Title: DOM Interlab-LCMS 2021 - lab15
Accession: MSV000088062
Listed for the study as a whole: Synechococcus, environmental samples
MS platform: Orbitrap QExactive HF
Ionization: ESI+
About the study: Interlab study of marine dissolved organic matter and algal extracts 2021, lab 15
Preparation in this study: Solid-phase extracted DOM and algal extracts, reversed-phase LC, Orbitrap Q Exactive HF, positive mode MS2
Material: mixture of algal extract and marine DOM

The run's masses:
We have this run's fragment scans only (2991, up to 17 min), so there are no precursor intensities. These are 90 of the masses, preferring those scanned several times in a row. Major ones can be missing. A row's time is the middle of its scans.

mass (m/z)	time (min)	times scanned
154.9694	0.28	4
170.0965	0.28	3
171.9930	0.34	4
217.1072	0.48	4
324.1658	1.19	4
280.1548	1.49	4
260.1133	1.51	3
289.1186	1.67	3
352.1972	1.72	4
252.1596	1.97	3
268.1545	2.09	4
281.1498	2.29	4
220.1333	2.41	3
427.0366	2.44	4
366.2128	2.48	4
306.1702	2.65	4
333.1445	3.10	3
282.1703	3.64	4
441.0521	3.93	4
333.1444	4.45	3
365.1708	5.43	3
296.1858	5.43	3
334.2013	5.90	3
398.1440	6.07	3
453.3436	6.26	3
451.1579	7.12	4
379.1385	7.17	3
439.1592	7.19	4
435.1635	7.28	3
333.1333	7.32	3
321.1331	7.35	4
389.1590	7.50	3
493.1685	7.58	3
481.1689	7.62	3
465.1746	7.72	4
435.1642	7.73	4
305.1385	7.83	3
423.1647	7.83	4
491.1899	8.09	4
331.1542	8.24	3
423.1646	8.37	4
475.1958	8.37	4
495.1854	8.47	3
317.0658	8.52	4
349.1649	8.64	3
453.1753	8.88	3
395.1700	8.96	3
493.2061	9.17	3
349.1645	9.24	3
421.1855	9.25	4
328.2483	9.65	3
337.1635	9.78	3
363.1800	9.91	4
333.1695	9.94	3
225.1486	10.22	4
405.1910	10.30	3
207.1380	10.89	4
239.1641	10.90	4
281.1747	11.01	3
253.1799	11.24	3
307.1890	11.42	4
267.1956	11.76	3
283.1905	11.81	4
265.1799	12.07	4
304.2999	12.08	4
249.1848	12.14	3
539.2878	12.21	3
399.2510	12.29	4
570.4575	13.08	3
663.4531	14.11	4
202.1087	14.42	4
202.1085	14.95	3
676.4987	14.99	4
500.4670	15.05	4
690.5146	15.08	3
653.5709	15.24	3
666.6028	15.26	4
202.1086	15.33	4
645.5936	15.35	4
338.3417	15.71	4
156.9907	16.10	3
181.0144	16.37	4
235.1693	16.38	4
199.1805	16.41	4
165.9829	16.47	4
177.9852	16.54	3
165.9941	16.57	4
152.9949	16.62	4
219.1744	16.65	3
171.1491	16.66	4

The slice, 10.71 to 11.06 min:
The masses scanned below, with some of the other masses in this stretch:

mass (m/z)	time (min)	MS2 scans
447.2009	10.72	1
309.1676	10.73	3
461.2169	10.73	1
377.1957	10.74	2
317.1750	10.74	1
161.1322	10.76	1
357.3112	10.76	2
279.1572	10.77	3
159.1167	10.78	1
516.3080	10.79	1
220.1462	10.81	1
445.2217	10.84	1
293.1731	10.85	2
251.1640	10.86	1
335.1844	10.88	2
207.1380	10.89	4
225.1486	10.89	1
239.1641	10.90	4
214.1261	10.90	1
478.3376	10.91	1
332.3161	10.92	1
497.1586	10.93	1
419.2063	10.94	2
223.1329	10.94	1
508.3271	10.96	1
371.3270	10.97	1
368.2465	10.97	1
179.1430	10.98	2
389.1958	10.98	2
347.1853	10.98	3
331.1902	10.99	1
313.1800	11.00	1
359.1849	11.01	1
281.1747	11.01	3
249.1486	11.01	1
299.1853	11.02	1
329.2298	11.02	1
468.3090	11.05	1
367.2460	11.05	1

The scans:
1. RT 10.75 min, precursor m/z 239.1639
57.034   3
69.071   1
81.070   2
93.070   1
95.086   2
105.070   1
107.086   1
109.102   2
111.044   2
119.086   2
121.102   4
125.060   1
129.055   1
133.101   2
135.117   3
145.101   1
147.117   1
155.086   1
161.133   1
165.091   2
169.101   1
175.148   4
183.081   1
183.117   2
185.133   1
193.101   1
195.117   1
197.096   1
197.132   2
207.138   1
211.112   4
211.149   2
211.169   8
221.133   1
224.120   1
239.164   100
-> Ion C14H23O3+, likely [M+H]+ of C14H22O3; structure open. Estimated probability 0.78.
Peak formulas, by exact mass: 57.034 = C3H5O+; 69.071 = C5H9+; 81.070 = C6H9+; 93.070 = C7H9+; 95.086 = C7H11+; 105.070 = C8H9+; 107.086 = C8H11+; 109.102 = C8H13+; 111.044 = C6H7O2+; 119.086 = C9H11+; 121.102 = C9H13+; 125.060 = C7H9O2+; 129.055 = C6H9O3+; 133.101 = C10H13+; 135.117 = C10H15+; 145.101 = C11H13+; 147.117 = C11H15+ (C3H8O3 lost); 155.086 = C12H11+; 161.133 = C12H17+ (C2H6O3 lost); 165.091 = C10H13O2+ (C4H10O lost); 169.101 = C13H13+; 175.148 = C13H19+ (CH2O2 + H2O lost); 185.133 = C14H17+ (3 H2O lost); 207.138 = C13H19O2+ (CH4O lost); 211.169 = C13H23O2+ (CO lost); 239.164 = C14H23O3+ precursor

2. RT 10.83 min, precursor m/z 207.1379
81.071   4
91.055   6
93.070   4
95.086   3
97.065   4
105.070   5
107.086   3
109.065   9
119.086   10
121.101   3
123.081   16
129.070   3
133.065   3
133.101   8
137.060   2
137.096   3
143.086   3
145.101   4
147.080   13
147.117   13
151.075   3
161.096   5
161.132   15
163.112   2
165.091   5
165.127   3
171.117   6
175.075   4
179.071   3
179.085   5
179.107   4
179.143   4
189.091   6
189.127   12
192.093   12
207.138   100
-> The ion is C13H19O2+. Estimated probability 1.00.
Peak formulas, by exact mass: 81.071 = C6H9+; 91.055 = C7H7+; 93.070 = C7H9+; 95.086 = C7H11+; 97.065 = C6H9O+; 105.070 = C8H9+; 107.086 = C8H11+; 109.065 = C7H9O+ (C6H10O lost); 119.086 = C9H11+ (C4H8O2 lost); 121.101 = C9H13+ (C4H6O2 lost); 123.081 = C8H11O+ (C5H8O lost); 129.070 = C10H9+; 133.065 = C9H9O+ (C4H10O lost); 133.101 = C10H13+ (C3H6O2 lost); 137.060 = C8H9O2+ (C5H10 lost); 137.096 = C9H13O+ (C4H6O lost); 143.086 = C11H11+; 145.101 = C11H13+ (C2H6O2 lost); 147.080 = C10H11O+ (C3H8O lost); 147.117 = C11H15+ (C2H4O2 lost); 151.075 = C9H11O2+ (C4H8 lost); 161.096 = C11H13O+ (C2H6O lost); 161.132 = C12H17+ (CH2O2 lost); 163.112 = C11H15O+ (C2H4O lost); 165.091 = C10H13O2+ (C3H6 lost); 165.127 = C11H17O+ (C2H2O lost); 171.117 = C13H15+ (2 H2O lost); 179.107 = C11H15O2+ (C2H4 lost); 179.143 = C12H19O+ (CO lost); 189.127 = C13H17O+ (H2O lost); 207.138 = C13H19O2+ precursor

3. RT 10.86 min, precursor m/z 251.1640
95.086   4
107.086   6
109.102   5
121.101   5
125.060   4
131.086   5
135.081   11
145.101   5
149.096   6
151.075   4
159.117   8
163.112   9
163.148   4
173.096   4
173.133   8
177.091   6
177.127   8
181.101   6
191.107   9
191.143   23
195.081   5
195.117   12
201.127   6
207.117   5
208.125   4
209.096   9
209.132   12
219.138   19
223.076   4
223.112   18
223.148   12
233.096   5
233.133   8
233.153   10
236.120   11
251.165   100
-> Ion C15H23O3+, likely [M+H]+ of C15H22O3; structure open. Estimated probability 0.88.
Peak formulas, by exact mass: 95.086 = C7H11+; 107.086 = C8H11+; 109.102 = C8H13+; 121.101 = C9H13+; 125.060 = C7H9O2+; 131.086 = C10H11+; 135.081 = C9H11O+; 145.101 = C11H13+; 149.096 = C10H13O+; 151.075 = C9H11O2+; 159.117 = C12H15+ (C3H8O3 lost); 163.112 = C11H15O+ (C4H8O2 lost); 163.148 = C12H19+ (C3H4O3 lost); 173.096 = C12H13O+; 173.133 = C13H17+ (C2H6O3 lost); 177.091 = C11H13O2+ (C4H10O lost); 177.127 = C12H17O+ (C3H6O2 lost); 181.101 = C14H13+; 191.107 = C12H15O2+ (C3H8O lost); 191.143 = C13H19O+ (C2H4O2 lost); 201.127 = C14H17O+; 219.138 = C14H19O2+ (CH4O lost); 251.165 = C15H23O3+ precursor

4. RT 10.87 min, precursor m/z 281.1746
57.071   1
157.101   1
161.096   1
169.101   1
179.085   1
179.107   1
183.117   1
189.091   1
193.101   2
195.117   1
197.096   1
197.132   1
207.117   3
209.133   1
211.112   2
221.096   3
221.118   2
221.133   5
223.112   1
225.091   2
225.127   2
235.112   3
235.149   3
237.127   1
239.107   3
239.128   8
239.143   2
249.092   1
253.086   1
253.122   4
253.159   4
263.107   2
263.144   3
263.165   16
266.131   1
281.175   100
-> The ion is C16H25O4+.

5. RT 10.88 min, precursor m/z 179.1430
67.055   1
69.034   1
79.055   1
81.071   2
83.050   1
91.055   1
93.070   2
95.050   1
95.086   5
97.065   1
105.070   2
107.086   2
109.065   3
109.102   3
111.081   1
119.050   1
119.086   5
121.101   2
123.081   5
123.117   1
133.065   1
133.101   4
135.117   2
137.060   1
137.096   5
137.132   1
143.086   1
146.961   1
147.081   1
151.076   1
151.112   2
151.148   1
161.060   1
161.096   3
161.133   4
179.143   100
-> The ion is C12H19O+. Estimated probability 1.00.
Peak formulas, by exact mass: 67.055 = C5H7+; 69.034 = C4H5O+; 79.055 = C6H7+; 81.071 = C6H9+ (C6H10O lost); 83.050 = C5H7O+ (C7H12 lost); 91.055 = C7H7+ (C5H12O lost); 93.070 = C7H9+ (C5H10O lost); 95.050 = C6H7O+ (C6H12 lost); 95.086 = C7H11+ (C5H8O lost); 97.065 = C6H9O+ (C6H10 lost); 105.070 = C8H9+ (C4H10O lost); 107.086 = C8H11+ (C4H8O lost); 109.065 = C7H9O+ (C5H10 lost); 109.102 = C8H13+ (C4H6O lost); 111.081 = C7H11O+ (C5H8 lost); 119.086 = C9H11+ (C3H8O lost); 121.101 = C9H13+ (C3H6O lost); 123.081 = C8H11O+ (C4H8 lost); 123.117 = C9H15+ (C3H4O lost); 133.101 = C10H13+ (C2H6O lost); 135.117 = C10H15+ (C2H4O lost); 137.096 = C9H13O+ (C3H6 lost); 137.132 = C10H17+ (C2H2O lost); 151.112 = C10H15O+ (C2H4 lost); 151.148 = C11H19+ (CO lost); 161.133 = C12H17+ (H2O lost); 179.143 = C12H19O+ precursor

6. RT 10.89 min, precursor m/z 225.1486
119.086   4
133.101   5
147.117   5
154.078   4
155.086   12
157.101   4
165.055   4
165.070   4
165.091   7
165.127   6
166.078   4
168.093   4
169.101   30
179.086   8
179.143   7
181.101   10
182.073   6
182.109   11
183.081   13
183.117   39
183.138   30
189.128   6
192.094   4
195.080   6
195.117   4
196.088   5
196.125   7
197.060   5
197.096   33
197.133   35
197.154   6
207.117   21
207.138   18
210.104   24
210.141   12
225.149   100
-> Ion C13H21O3+, likely [M+H]+ of C13H20O3; structure open.

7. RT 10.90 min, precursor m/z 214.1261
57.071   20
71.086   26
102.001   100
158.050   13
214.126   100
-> Best structure, with high confidence: Octhilinone, CCCCCCCCn1sccc1=O (C11H19NOS, [M+H]+). Estimated probability 0.95.
Peak formulas, by exact mass: 57.071 = C4H9+; 71.086 = C5H11+; 102.001 = C3H4NOS+; 214.126 = C11H20NOS+ precursor
Candidates for C11H19NOS [M+H]+, with the chance of each: 0.95 Octhilinone, CCCCCCCCn1sccc1=O; 0.05 something else

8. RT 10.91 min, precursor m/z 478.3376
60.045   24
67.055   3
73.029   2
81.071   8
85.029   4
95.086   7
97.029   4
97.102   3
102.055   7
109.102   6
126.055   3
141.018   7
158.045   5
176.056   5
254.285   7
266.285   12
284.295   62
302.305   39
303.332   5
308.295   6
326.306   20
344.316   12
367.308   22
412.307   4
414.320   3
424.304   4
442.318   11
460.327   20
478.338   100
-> The ion is C24H48NO8+. Estimated probability 0.96.
Peak formulas, by exact mass: 60.045 = C2H6NO+; 67.055 = C5H7+; 73.029 = C3H5O2+; 81.071 = C6H9+; 85.029 = C4H5O2+; 95.086 = C7H11+; 97.029 = C5H5O2+; 97.102 = C7H13+; 102.055 = C4H8NO2+; 109.102 = C8H13+; 126.055 = C6H8NO2+; 141.018 = C6H5O4+; 158.045 = C6H8NO4+; 176.056 = C6H10NO5+; 254.285 = C17H36N+; 266.285 = C18H36N+; 284.295 = C18H38NO+; 302.305 = C18H40NO2+; 308.295 = C20H38NO+; 326.306 = C20H40NO2+; 344.316 = C20H42NO3+; 412.307 = C23H42NO5+; 442.318 = C24H44NO6+ (2 H2O lost); 460.327 = C24H46NO7+ (H2O lost); 478.338 = C24H48NO8+ precursor

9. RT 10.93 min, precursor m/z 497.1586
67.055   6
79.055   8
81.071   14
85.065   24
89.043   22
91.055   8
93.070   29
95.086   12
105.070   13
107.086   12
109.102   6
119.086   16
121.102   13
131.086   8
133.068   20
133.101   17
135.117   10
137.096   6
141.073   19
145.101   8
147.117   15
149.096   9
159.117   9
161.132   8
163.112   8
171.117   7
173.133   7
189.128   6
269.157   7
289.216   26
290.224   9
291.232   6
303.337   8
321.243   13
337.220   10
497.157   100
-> By mass alone: 173.133 C13H17+, 171.117 C13H15+, 159.117 C12H15+, 149.096 C10H13O+, 147.117 C11H15+, 145.101 C11H13+, 133.101 C10H13+, 131.086 C10H11+, 121.102 C9H13+, 119.086 C9H11+, 109.102 C8H13+, 107.086 C8H11+, 105.070 C8H9+, 95.086 C7H11+, 93.070 C7H9+, 91.055 C7H7+, 85.065 C5H9O+, 81.071 C6H9+, 79.055 C6H7+, 67.055 C5H7+. Possible markers: 91.055 (benzyl or tropylium).

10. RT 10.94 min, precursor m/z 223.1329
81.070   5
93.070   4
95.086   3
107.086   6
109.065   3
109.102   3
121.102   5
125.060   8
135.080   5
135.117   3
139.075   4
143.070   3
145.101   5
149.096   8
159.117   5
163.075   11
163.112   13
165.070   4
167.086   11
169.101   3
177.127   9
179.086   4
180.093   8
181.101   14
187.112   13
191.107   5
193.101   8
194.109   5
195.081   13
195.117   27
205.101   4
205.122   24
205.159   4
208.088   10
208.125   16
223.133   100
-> Ion C13H19O3+, likely [M+H]+ of C13H18O3; structure open. Estimated probability 0.77.
Peak formulas, by exact mass: 81.070 = C6H9+; 93.070 = C7H9+; 95.086 = C7H11+; 107.086 = C8H11+; 109.065 = C7H9O+; 109.102 = C8H13+; 121.102 = C9H13+; 125.060 = C7H9O2+ (C6H10O lost); 135.080 = C9H11O+ (C4H8O2 lost); 135.117 = C10H15+ (C3H4O3 lost); 139.075 = C8H11O2+ (C5H8O lost); 143.070 = C7H11O3+ (C6H8 lost); 145.101 = C11H13+ (C2H6O3 lost); 149.096 = C10H13O+ (C3H6O2 lost); 159.117 = C12H15+ (CH2O2 + H2O lost); 163.075 = C10H11O2+ (C3H8O lost); 163.112 = C11H15O+ (C2H4O2 lost); 169.101 = C13H13+ (3 H2O lost); 177.127 = C12H17O+ (CH2O2 lost); 187.112 = C13H15O+ (2 H2O lost); 191.107 = C12H15O2+ (CH4O lost); 205.122 = C13H17O2+ (H2O lost); 223.133 = C13H19O3+ precursor

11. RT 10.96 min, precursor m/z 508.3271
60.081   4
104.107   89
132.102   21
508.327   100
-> Likely CCC=CCC=CCC=CCC=CCC=CCC(=O)OCC(O)COC(OCC[N+](C)(C)C)C(=O)[O-] or a close isomer (C28H45NO7, [M+H]+). Estimated probability 0.70.
Peak formulas, by exact mass: 60.081 = C3H10N+; 104.107 = C5H14NO+; 132.102 = C6H14NO2+; 508.327 = C28H46NO7+ precursor

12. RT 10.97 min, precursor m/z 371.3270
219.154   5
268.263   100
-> Ion formula probably C21H43N2O3+. Estimated probability 0.86.
Peak formulas, by exact mass: 268.263 = C17H34NO+

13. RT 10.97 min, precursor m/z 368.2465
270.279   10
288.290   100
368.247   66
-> Ion C17H38NO5S+, likely [M+H]+ of C17H37NO5S; structure open. Estimated probability 0.72. Likely class: Organic sulfuric acids and derivatives.
Peak formulas, by exact mass: 270.279 = C17H36NO+ (H2O4S lost); 288.290 = C17H38NO2+ (SO3 lost); 368.247 = C17H38NO5S+ precursor

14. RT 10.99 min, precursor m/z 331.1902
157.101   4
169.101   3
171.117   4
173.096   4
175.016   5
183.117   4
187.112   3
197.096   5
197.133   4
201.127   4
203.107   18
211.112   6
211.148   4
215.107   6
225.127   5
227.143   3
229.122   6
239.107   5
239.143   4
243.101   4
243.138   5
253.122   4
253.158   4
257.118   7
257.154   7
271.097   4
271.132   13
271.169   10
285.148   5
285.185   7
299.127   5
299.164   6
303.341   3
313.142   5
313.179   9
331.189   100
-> Precursor loses CH4O to 299.164, CH2O2 to 285.185, C2H6O to 285.148, C2H4O2 to 271.169. By mass alone: 171.117 C13H15+, 157.101 C12H13+.

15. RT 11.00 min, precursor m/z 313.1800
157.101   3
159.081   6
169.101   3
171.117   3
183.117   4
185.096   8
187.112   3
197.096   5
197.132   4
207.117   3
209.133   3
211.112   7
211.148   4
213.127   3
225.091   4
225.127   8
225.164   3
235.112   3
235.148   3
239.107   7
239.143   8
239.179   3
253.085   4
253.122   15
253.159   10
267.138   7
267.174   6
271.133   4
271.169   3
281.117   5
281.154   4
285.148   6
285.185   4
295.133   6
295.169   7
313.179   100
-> The ion is C20H25O3+. Estimated probability 1.00.
Peak formulas, by exact mass: 157.101 = C12H13+; 159.081 = C11H11O+; 169.101 = C13H13+; 171.117 = C13H15+; 183.117 = C14H15+; 185.096 = C13H13O+; 187.112 = C13H15O+; 197.096 = C14H13O+; 197.132 = C15H17+; 207.117 = C16H15+; 209.133 = C16H17+; 211.112 = C15H15O+; 211.148 = C16H19+; 213.127 = C15H17O+; 225.091 = C15H13O2+ (C5H12O lost); 225.127 = C16H17O+ (C4H8O2 lost); 225.164 = C17H21+ (C3H4O3 lost); 235.112 = C17H15O+; 235.148 = C18H19+ (C2H6O3 lost); 239.107 = C16H15O2+ (C4H10O lost); 239.143 = C17H19O+ (C3H6O2 lost); 239.179 = C18H23+ (C2H2O3 lost); 253.122 = C17H17O2+ (C3H8O lost); 253.159 = C18H21O+ (C2H4O2 lost); 267.138 = C18H19O2+ (C2H6O lost); 267.174 = C19H23O+ (CH2O2 lost); 271.133 = C17H19O3+ (C3H6 lost); 271.169 = C18H23O2+ (C2H2O lost); 281.154 = C19H21O2+ (CH4O lost); 285.185 = C19H25O2+ (CO lost); 313.179 = C20H25O3+ precursor

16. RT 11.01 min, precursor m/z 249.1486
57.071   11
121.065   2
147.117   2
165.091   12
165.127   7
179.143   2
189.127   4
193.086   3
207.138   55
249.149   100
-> The ion is C15H21O3+. Estimated probability 1.00.
Peak formulas, by exact mass: 57.071 = C4H9+; 121.065 = C8H9O+; 147.117 = C11H15+; 165.091 = C10H13O2+ (C5H8O lost); 165.127 = C11H17O+ (C4H4O2 lost); 179.143 = C12H19O+ (C3H2O2 lost); 189.127 = C13H17O+ (C2H4O2 lost); 193.086 = C11H13O3+ (C4H8 lost); 207.138 = C13H19O2+ (C2H2O lost); 249.149 = C15H21O3+ precursor

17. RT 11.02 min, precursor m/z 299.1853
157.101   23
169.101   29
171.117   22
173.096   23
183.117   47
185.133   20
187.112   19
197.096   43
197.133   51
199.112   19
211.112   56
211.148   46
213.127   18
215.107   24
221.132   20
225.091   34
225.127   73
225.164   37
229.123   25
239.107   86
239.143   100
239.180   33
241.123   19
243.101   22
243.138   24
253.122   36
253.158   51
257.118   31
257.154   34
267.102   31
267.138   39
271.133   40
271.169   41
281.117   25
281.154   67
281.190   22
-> Likely calcium adduct ion: CaC11H30N3O2Na+. Estimated probability 0.51.

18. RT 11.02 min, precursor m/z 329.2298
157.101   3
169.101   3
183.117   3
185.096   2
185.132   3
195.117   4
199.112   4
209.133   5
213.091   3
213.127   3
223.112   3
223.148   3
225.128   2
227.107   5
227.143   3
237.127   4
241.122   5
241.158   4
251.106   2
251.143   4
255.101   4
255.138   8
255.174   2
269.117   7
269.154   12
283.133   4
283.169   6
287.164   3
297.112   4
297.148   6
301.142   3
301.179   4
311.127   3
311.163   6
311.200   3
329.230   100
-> By mass alone: 169.101 C13H13+, 157.101 C12H13+.

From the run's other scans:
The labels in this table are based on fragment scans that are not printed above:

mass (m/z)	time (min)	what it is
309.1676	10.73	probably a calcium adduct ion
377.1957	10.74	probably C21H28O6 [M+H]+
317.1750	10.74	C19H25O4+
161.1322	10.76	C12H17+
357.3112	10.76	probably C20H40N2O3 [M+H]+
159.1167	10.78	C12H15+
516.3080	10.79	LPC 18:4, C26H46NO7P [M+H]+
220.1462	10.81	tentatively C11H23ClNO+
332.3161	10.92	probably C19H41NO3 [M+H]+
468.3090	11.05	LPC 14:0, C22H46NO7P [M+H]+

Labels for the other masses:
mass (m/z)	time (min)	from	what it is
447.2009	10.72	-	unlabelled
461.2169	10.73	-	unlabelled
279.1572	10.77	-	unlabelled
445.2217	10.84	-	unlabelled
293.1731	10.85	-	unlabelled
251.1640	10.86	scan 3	probably C15H22O3 [M+H]+
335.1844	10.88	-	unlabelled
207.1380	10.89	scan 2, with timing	probably [M+H-H2O]+ of the molecule that gives 225.1486 (C13H20O3)
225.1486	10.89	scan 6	probably C13H20O3 [M+H]+
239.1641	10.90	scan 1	probably C14H22O3 [M+H]+
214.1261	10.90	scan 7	Octhilinone, C11H19NOS [M+H]+, usually a lab contaminant
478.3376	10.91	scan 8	C24H48NO8+
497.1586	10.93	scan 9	unlabelled
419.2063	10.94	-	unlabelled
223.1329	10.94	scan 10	probably C13H18O3 [M+H]+
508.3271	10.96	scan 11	likely CCC=CCC=CCC=CCC=CCC=CCC(=O)OCC(O)COC(OCC[N+](C)(C)C)C(=O)[O-] or an isomer, C28H45NO7 [M+H]+
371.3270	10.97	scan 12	tentatively C21H43N2O3+
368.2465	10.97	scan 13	probably C17H37NO5S [M+H]+
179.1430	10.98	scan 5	C12H19O+
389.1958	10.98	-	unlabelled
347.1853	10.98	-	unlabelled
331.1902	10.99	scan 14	unlabelled
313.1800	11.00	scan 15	C20H25O3+
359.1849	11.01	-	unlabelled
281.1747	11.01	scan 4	probably C16H25O4+
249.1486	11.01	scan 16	C15H21O3+
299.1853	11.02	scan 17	probably a calcium adduct ion
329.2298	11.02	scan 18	unlabelled
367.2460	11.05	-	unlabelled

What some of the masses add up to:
- At 10.89 min, 2 masses probably come from one molecule, C13H20O3: 225.1486 [M+H]+ and 207.1380 [M+H-H2O]+.